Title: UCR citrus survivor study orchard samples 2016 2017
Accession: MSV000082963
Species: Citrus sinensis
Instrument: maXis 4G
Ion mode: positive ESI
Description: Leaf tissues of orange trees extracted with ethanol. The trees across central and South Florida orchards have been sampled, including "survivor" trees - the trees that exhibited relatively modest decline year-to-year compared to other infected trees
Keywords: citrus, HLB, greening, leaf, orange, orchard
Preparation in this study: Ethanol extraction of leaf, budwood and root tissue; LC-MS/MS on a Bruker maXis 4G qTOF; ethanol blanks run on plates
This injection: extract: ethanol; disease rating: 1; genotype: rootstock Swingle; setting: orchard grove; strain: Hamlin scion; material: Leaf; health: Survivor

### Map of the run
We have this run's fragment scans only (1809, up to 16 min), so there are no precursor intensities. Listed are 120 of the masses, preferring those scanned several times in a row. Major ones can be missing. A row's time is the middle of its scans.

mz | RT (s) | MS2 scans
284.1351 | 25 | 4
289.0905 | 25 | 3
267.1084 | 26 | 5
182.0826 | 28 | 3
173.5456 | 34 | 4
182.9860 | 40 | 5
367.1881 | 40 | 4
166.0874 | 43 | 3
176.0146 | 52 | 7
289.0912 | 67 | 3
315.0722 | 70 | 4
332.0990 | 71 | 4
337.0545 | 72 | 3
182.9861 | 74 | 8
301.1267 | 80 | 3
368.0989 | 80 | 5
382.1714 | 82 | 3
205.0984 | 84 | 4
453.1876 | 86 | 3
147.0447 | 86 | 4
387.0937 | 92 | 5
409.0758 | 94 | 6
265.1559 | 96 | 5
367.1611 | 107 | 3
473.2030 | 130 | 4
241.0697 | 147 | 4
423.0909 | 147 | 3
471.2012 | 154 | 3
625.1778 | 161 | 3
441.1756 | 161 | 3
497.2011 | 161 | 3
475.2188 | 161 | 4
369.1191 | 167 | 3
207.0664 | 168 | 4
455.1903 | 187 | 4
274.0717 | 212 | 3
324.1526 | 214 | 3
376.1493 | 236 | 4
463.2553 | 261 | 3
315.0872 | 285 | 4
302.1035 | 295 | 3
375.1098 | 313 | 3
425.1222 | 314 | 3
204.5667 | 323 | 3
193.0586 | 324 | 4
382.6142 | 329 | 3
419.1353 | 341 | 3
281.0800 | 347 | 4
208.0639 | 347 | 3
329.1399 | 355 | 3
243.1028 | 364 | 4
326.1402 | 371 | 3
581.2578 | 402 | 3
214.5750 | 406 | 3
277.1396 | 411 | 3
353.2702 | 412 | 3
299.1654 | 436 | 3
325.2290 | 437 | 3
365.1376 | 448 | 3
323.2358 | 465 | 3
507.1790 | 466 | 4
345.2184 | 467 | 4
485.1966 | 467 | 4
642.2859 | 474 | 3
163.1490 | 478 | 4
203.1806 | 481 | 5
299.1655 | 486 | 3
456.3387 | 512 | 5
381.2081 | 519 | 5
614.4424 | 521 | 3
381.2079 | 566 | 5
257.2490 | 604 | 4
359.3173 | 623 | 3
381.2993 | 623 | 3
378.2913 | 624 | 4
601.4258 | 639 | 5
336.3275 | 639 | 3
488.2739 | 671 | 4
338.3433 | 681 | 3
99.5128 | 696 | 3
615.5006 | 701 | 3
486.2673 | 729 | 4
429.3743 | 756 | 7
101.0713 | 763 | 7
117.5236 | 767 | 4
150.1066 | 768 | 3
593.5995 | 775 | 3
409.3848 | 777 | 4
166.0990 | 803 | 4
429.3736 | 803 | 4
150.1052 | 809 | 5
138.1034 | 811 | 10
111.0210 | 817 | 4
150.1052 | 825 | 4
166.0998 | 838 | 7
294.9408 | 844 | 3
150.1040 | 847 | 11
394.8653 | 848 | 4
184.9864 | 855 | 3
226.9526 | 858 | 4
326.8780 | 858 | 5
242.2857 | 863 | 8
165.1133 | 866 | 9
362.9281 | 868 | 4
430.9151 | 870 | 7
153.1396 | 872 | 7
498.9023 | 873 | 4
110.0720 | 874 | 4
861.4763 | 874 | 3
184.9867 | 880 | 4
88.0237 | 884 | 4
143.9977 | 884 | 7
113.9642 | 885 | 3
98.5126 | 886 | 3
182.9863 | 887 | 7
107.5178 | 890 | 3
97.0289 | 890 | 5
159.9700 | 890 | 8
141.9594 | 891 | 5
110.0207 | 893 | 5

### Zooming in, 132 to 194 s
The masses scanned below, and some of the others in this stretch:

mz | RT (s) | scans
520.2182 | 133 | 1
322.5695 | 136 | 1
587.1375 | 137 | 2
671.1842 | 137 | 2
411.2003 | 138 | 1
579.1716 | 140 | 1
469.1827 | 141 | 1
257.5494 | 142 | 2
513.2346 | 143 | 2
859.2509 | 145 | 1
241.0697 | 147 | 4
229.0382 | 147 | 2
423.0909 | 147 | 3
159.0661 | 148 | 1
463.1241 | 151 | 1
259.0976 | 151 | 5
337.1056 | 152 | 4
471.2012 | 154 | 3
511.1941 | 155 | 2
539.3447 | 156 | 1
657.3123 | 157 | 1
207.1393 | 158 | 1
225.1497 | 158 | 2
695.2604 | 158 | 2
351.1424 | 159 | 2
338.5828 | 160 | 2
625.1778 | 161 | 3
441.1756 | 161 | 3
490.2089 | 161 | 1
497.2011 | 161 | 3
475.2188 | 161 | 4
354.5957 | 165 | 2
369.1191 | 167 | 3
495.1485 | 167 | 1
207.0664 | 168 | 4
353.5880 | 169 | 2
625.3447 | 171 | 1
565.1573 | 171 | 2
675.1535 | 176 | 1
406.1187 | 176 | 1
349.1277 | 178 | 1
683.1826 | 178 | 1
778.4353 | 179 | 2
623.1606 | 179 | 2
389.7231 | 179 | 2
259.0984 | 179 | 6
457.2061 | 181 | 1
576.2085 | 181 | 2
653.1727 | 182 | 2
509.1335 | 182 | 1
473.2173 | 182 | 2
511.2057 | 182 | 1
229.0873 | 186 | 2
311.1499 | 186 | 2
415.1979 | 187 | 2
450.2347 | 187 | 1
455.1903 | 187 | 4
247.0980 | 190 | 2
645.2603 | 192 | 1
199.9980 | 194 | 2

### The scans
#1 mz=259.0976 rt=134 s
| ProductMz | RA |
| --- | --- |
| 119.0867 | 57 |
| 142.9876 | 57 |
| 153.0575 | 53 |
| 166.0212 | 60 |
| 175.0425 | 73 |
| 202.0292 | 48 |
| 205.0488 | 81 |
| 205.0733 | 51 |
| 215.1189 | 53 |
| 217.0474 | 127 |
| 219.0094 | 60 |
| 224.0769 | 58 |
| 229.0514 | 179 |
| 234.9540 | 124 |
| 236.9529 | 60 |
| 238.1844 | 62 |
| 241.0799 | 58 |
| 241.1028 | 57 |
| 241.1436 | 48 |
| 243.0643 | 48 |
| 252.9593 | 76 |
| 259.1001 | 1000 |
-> No formula scored well. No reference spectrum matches.

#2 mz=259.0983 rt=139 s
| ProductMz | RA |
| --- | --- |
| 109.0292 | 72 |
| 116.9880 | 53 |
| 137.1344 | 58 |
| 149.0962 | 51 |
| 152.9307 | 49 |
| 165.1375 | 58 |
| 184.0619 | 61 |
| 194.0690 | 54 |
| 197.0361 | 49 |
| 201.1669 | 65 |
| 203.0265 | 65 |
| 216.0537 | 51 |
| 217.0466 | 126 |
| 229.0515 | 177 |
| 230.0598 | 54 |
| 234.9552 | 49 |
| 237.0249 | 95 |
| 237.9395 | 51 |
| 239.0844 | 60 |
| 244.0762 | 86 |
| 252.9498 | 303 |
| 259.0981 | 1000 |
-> Ion formula C15H15O4+; adduct and structure open. A better scan would help confirm this.

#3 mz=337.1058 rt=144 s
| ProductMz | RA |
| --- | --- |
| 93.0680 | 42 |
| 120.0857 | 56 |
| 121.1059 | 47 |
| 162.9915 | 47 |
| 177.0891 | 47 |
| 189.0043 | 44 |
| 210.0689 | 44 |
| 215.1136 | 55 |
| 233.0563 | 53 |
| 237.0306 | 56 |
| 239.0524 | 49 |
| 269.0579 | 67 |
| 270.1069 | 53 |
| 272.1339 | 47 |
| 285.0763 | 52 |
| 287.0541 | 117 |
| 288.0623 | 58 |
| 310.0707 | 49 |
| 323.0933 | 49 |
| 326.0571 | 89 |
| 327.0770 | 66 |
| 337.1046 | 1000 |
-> Tentative composition C18H18NaO5+. This ion alone may not settle the call.

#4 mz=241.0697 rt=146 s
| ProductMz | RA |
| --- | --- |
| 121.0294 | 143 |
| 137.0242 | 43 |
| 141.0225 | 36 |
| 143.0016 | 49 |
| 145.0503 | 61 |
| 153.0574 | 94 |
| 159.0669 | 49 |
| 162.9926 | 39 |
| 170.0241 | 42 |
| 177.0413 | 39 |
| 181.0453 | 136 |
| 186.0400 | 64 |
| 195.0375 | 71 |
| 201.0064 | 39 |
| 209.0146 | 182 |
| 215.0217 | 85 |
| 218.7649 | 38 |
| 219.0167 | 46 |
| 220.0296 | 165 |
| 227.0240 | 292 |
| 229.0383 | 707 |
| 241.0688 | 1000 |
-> Ion formula C9H14NaO6+; adduct and structure open. A better scan would help confirm this. Some main peaks are unassigned, so the spectrum may be mixed.

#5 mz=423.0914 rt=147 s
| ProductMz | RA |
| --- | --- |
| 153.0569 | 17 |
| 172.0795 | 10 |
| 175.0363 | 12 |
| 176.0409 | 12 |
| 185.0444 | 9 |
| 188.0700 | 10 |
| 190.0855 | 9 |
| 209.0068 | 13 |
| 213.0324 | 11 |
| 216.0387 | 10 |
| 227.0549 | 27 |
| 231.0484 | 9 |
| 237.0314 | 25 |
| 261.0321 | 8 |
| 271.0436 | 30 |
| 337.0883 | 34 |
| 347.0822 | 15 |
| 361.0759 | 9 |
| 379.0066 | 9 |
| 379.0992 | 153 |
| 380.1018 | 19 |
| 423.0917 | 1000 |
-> Tentative composition C17H20NaO11+. A better scan would help confirm this. Confidence 0.84.
Assigned peaks: 175.0363: C8H8NaO3+ | 185.0444: C8H9O5+ | 227.0549: C10H11O6+ (loss of C7H9NaO5) | 337.0883: C14H18NaO8+ (loss of C3H2O3) | 379.0992: C16H20NaO9+ (loss of CO2) | 423.0917: C17H20NaO11+ (precursor)

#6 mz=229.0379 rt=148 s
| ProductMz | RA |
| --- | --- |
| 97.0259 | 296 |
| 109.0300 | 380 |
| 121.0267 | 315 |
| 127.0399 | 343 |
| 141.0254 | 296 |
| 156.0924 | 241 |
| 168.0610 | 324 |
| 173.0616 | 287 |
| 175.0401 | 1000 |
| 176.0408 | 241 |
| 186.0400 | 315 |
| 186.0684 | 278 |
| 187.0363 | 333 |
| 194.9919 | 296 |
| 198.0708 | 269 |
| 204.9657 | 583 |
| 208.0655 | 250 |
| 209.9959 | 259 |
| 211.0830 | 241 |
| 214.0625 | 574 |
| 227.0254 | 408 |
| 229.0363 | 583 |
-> No formula scored well. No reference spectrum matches.

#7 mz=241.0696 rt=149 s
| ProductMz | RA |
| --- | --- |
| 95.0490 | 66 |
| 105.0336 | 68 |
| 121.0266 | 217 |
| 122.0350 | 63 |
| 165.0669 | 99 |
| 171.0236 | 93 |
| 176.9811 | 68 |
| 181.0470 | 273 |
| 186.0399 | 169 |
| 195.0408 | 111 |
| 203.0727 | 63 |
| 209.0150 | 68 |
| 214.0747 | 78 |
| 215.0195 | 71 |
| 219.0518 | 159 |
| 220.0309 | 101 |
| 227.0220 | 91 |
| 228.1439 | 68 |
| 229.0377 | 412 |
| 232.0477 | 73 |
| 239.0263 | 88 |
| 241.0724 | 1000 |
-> Precursor loses C2H4O2 to 181.0470. No formula scored well. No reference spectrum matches.

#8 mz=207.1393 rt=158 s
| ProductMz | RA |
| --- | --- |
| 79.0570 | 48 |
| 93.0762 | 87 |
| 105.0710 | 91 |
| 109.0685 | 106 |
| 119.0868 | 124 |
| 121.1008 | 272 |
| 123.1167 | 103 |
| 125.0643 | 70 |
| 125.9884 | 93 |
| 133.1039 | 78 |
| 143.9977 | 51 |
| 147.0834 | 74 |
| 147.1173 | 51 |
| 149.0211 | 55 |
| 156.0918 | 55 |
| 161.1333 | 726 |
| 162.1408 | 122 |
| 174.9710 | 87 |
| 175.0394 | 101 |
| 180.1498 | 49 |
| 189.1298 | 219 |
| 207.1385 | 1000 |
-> Ion formula C13H19O2+; adduct and structure open. Possibly formed in the source. Confidence 0.93.
Assigned peaks: 105.0710: C8H9+ (loss of C5H10O2) | 121.1008: C9H13+ (loss of C4H6O2) | 123.1167: C9H15+ (loss of C4H4O2) | 147.1173: C11H15+ (loss of C2H4O2) | 161.1333: C12H17+ (loss of CH2O2) | 207.1385: C13H19O2+ (precursor)

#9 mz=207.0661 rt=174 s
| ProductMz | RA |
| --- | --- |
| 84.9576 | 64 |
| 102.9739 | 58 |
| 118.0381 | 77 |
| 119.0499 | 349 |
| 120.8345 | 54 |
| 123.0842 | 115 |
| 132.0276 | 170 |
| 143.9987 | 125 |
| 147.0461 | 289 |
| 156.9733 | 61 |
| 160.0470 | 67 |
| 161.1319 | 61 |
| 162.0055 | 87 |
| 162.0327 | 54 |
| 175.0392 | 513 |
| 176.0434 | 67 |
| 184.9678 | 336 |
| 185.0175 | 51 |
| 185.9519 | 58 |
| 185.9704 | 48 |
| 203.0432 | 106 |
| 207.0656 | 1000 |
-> Ion formula C11H11O4+; adduct and structure open.

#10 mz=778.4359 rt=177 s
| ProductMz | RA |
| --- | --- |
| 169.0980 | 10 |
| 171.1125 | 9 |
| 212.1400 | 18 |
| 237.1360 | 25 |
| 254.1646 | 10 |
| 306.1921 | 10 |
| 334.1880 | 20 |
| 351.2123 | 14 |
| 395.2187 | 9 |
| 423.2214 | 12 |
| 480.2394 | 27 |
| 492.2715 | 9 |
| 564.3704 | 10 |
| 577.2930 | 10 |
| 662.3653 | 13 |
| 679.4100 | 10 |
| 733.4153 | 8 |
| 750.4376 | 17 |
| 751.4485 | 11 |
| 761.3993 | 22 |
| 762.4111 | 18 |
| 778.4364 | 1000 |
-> Precursor loses CO to 750.4376, CH3NO to 733.4153. No formula scored well. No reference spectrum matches.

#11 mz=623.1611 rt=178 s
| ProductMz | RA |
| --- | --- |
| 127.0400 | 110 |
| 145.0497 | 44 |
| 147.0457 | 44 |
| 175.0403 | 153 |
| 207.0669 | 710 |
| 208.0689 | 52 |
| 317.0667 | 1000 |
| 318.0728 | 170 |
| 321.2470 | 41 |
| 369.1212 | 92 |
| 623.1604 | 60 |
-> Tentatively COc1cc(-c2oc3cc(O)cc(O)c3c(=O)c2OC2OC(COC(=O)CC(C)(O)CC(=O)O)C(O)C(O)C2O)ccc1O or a related isomer (C28H30O16, [M+H]+). Confidence 0.52.
Candidates for C28H30O16 [M+H]+, with the chance of each: COc1cc(-c2oc3cc(O)cc(O)c3c(=O)c2OC2OC(COC(=O)CC(C)(O)CC(=O)O)C(O)C(O)C2O)ccc1O 23% | other 77%
Assigned peaks: 127.0400: C6H7O3+ | 145.0497: C6H9O4+ | 175.0403: C10H7O3+ | 317.0667: C16H13O7+ | 623.1604: C28H31O16+ (precursor)

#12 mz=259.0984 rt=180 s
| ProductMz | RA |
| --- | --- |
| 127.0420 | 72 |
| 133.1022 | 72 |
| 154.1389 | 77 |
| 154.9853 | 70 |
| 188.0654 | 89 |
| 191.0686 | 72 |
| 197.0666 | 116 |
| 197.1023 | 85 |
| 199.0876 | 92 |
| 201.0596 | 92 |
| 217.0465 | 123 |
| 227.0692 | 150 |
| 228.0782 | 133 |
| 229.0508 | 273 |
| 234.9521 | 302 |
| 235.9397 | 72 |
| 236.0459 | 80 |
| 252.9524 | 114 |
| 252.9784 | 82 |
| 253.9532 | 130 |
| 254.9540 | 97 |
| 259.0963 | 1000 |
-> Ion formula C15H15O4+; adduct and structure open. A better scan would help confirm this.

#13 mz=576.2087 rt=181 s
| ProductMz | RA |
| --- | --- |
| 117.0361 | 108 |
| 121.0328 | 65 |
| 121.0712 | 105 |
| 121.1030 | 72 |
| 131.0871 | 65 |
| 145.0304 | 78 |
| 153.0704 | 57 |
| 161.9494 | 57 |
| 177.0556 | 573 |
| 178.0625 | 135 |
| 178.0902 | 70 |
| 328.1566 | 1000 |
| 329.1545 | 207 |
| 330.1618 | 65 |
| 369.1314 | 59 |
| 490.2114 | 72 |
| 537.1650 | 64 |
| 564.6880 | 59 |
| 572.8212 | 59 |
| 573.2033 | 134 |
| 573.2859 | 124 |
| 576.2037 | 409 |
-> Ion C28H34NO12+, likely [M+H]+ of C28H33NO12; structure open. A better scan would help confirm this. Confidence 0.81.
Assigned peaks: 153.0704: C12H9+ | 177.0556: C10H9O3+ | 328.1566: C19H22NO4+ | 329.1545: C23H21O2+ | 369.1314: C21H21O6+ | 576.2037: C28H34NO12+ (precursor)

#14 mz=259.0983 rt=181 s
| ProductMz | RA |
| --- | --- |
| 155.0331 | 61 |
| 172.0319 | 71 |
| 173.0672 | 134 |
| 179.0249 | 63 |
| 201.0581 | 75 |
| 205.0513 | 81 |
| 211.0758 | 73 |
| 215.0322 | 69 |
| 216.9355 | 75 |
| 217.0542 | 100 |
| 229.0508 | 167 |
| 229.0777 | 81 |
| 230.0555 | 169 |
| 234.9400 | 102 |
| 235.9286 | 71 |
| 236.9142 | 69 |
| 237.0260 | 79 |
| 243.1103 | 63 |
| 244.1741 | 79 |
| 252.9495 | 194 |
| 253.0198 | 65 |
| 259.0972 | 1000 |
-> Ion formula C15H15O4+; adduct and structure open. A better scan would help confirm this.

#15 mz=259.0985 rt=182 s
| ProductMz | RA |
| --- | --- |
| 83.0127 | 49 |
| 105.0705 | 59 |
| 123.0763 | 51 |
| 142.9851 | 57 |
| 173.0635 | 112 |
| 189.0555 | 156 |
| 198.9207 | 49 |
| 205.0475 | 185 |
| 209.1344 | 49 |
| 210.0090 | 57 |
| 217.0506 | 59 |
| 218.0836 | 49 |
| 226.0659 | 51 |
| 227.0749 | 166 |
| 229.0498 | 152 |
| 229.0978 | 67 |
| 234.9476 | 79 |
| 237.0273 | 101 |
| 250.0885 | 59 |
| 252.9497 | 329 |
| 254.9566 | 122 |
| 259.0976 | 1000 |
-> Ion formula C15H15O4+; adduct and structure open. A better scan would help confirm this.

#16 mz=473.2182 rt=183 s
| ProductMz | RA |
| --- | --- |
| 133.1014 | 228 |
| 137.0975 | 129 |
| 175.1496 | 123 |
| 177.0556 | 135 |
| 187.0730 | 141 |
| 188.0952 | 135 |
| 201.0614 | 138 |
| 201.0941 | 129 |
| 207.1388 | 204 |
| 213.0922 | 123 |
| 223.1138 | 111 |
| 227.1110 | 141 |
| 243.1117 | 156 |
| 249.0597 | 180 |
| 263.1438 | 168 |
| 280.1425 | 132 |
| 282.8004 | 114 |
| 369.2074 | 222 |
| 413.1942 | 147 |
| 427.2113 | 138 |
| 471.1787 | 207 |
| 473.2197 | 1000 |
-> Ion formula C26H33O8+; adduct and structure open. A better scan would help confirm this.

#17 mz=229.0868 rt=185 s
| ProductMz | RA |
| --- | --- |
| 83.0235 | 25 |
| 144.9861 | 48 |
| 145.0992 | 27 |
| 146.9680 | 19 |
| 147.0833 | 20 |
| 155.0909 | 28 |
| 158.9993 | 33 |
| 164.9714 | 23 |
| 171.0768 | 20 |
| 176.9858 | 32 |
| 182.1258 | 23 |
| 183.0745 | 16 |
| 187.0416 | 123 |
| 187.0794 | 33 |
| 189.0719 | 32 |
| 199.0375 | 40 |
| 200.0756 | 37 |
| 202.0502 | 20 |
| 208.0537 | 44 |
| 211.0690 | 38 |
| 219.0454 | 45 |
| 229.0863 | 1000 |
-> Ion formula C14H13O3+; adduct and structure open. A better scan would help confirm this.

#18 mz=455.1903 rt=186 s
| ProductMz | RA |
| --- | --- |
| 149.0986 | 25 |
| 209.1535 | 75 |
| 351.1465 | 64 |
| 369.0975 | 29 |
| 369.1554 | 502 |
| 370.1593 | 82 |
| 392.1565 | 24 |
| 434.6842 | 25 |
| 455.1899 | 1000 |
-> Tentative composition C20H32NaO10+. A better scan would help confirm this. Confidence 0.74.
Assigned peaks: 209.1535: C13H21O2+ | 369.1554: C18H25O8+ | 455.1899: C20H32NaO10+ (precursor)

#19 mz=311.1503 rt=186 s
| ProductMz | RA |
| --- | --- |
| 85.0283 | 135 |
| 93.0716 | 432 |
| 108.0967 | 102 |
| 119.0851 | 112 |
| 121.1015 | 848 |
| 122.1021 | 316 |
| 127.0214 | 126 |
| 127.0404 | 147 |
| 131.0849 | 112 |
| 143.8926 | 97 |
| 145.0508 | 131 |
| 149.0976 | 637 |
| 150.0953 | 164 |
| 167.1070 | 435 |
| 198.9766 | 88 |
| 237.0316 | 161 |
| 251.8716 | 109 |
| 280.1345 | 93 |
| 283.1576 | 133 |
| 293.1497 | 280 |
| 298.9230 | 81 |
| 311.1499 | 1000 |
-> Ion formula C16H23O6+; adduct and structure open. A better scan would help confirm this.

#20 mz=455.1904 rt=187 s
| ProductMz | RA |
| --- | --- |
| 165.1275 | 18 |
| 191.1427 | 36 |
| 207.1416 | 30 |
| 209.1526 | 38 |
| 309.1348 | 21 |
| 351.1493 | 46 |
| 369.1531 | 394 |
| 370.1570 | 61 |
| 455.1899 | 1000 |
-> Tentative composition C20H32NaO10+. Confidence 0.69.
Assigned peaks: 165.1275: C11H17O+ | 191.1427: C13H19O+ | 309.1348: C16H21O6+

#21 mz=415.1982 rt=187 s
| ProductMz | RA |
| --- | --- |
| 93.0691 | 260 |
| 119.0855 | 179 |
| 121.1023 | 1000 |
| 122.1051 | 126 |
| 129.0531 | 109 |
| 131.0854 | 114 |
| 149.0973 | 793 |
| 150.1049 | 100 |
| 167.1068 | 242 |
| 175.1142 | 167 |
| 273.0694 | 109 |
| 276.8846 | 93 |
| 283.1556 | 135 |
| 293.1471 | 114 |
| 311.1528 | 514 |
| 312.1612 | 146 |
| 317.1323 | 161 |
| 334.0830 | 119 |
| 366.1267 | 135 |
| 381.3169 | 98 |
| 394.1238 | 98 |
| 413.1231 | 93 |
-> Ion formula C20H31O9+; adduct and structure open. A better scan would help confirm this. Confidence 0.97.
Assigned peaks: 93.0691: C7H9+ | 119.0855: C9H11+ | 121.1023: C9H13+ | 129.0531: C6H9O3+ | 131.0854: C10H11+ | 149.0973: C10H13O+ | 167.1068: C10H15O2+ | 283.1556: C15H23O5+ (loss of C5H8O4)

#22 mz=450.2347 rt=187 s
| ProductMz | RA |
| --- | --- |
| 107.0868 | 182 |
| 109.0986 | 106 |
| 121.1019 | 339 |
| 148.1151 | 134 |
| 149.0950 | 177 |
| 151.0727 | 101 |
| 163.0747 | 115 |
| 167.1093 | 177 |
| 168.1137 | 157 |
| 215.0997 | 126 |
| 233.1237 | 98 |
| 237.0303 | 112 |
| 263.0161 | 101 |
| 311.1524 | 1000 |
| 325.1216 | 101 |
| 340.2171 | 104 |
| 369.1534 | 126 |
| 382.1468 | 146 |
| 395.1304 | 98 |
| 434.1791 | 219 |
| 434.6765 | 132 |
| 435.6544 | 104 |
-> Ion formula C20H36NO10+; adduct and structure open. A better scan would help confirm this. Some main peaks are unassigned, so the spectrum may be mixed.

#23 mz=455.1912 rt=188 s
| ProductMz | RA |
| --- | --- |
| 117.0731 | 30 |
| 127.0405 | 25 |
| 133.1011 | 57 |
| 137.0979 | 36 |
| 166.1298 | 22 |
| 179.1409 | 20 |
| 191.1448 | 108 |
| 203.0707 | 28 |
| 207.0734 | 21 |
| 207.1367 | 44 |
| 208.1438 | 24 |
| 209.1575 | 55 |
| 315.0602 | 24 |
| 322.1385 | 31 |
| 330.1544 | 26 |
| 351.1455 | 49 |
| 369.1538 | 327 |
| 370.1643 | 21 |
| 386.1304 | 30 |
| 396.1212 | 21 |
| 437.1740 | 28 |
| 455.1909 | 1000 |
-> Ion C20H32NaO10+, likely [M+Na]+ of C20H32O10; structure open. A better scan would help confirm this. Confidence 0.73.
Assigned peaks: 133.1011: C10H13+ | 179.1409: C10H20NaO+ | 203.0707: C12H11O3+ | 351.1455: C18H23O7+ | 437.1740: C20H30NaO9+ (loss of H2O) | 455.1909: C20H32NaO10+ (precursor)

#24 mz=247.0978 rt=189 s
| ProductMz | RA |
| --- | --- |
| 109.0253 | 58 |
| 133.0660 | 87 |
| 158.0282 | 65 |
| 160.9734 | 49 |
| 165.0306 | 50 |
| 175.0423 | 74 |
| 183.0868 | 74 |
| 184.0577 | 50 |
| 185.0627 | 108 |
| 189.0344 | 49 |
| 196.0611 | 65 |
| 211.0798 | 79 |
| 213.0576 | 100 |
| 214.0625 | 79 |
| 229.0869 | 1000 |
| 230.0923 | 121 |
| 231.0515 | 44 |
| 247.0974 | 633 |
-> Ion C14H15O4+, likely [M+H]+ of C14H14O4; structure open. Confidence 0.80.
Candidates for C14H14O4 [M+H]+, with the chance of each: Aegelinol, CC1(C)Oc2cc3oc(=O)ccc3cc2CC1O 7% | Marmesin, CC(C)(O)C1Cc2cc3ccc(=O)oc3cc2O1 3% | other 90%
Assigned peaks: 133.0660: C9H9O+ (loss of C5H6O3) | 229.0869: C14H13O3+ (loss of H2O) | 247.0974: C14H15O4+ (precursor)

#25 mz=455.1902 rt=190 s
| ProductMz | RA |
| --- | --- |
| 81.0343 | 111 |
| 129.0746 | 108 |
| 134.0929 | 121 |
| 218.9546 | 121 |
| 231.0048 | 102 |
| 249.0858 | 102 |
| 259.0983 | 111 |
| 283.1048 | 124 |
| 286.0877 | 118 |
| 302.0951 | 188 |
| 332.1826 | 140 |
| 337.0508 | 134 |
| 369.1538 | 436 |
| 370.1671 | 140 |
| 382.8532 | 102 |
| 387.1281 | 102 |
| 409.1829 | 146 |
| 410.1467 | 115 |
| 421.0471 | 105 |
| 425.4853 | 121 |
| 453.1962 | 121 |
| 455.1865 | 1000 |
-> Tentative composition C20H32NaO10+. A better scan would help confirm this.

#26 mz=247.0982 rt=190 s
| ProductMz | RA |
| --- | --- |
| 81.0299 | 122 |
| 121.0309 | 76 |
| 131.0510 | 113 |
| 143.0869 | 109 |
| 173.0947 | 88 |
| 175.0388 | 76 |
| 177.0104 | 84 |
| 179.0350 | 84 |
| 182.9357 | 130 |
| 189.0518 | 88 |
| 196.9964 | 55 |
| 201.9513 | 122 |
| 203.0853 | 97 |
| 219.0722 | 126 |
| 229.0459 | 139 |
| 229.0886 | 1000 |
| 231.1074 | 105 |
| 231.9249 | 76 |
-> Ion formula C14H15O4+; adduct and structure open. A better scan would help confirm this.

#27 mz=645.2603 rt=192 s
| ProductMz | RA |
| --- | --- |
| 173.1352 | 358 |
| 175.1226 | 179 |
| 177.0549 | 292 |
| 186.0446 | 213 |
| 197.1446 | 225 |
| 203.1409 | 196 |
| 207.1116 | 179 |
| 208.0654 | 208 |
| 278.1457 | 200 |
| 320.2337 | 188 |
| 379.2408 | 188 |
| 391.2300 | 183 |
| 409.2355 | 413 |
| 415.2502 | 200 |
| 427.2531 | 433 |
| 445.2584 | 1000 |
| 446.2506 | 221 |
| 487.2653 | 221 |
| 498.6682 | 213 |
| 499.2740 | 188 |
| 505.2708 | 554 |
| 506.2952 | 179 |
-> Ion C30H45O13S+, likely [M+H]+ of C30H44O13S; structure open. A better scan would help confirm this. Confidence 0.73.
Assigned peaks: 173.1352: C10H21S+ | 177.0549: C10H9O3+ | 203.1409: C14H19O+ | 379.2408: C29H31+ | 409.2355: C26H33O4+ | 487.2653: C28H39O7+ (loss of C2H6O6S)

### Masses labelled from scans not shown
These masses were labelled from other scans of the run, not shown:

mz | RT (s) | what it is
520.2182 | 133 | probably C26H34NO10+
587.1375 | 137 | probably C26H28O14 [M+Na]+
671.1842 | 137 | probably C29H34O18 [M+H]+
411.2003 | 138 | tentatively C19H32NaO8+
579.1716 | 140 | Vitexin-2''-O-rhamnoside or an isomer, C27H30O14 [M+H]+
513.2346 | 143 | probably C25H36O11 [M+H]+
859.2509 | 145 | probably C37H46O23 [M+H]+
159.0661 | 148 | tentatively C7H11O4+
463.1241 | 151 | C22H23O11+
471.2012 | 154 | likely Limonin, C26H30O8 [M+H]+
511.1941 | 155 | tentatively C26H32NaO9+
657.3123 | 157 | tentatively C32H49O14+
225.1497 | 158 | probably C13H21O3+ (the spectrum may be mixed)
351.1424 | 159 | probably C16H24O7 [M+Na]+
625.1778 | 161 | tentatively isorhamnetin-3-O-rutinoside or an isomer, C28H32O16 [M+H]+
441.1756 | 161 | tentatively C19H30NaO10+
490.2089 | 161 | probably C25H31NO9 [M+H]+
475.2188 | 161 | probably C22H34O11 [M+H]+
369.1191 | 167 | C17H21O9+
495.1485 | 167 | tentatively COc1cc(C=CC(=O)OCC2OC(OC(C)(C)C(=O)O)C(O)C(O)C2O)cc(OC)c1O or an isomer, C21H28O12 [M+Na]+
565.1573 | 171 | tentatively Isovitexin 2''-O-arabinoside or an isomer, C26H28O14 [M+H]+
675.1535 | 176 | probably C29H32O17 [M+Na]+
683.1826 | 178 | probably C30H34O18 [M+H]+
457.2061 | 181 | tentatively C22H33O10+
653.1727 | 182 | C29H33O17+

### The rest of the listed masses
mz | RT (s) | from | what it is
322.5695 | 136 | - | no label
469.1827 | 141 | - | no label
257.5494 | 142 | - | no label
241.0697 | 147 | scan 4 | probably C9H14NaO6+ (the spectrum may be mixed)
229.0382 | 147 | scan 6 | no label
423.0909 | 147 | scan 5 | tentatively C17H20NaO11+
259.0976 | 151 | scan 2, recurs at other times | probably C15H15O4+ (perhaps background, or a peak's tail)
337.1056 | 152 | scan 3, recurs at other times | tentatively C18H18NaO5+ (perhaps background, or a peak's tail)
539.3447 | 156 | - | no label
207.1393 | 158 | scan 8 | C13H19O2+
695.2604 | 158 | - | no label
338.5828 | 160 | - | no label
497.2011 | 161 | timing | probably [M+Na]+ of the molecule that gives 475.2188 (C22H34O11)
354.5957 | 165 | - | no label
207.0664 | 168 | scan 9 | probably C11H11O4+
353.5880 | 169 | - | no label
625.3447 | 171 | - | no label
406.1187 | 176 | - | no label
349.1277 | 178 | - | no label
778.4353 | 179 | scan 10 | no label
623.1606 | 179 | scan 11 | tentatively COc1cc(-c2oc3cc(O)cc(O)c3c(=O)c2OC2OC(COC(=O)CC(C)(O)CC(=O)O)C(O)C(O)C2O)ccc1O or an isomer, C28H30O16 [M+H]+
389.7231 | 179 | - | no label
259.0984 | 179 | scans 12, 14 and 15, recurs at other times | probably C15H15O4+ (perhaps background, or a peak's tail)
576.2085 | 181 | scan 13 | probably C28H33NO12 [M+H]+
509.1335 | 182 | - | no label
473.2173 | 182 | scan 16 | probably C26H33O8+
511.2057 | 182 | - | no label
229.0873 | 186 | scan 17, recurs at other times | probably C14H13O3+ (perhaps background, or a peak's tail)
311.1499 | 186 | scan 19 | probably C16H23O6+
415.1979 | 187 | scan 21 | probably C20H31O9+
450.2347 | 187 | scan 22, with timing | probably [M+NH4]+ of the molecule that gives 455.1903 (C20H32O10)
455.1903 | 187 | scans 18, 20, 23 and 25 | probably C20H32O10 [M+Na]+
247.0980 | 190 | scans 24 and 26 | probably C14H14O4 [M+H]+
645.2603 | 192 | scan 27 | probably C30H44O13S [M+H]+
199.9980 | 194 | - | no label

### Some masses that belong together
- At 161 s, 2 masses probably come from one molecule, C22H34O11: 475.2188 [M+H]+ and 497.2011 [M+Na]+.
- At 187 s, 2 masses probably come from one molecule, C20H32O10: 455.1903 [M+Na]+ and 450.2347 [M+NH4]+.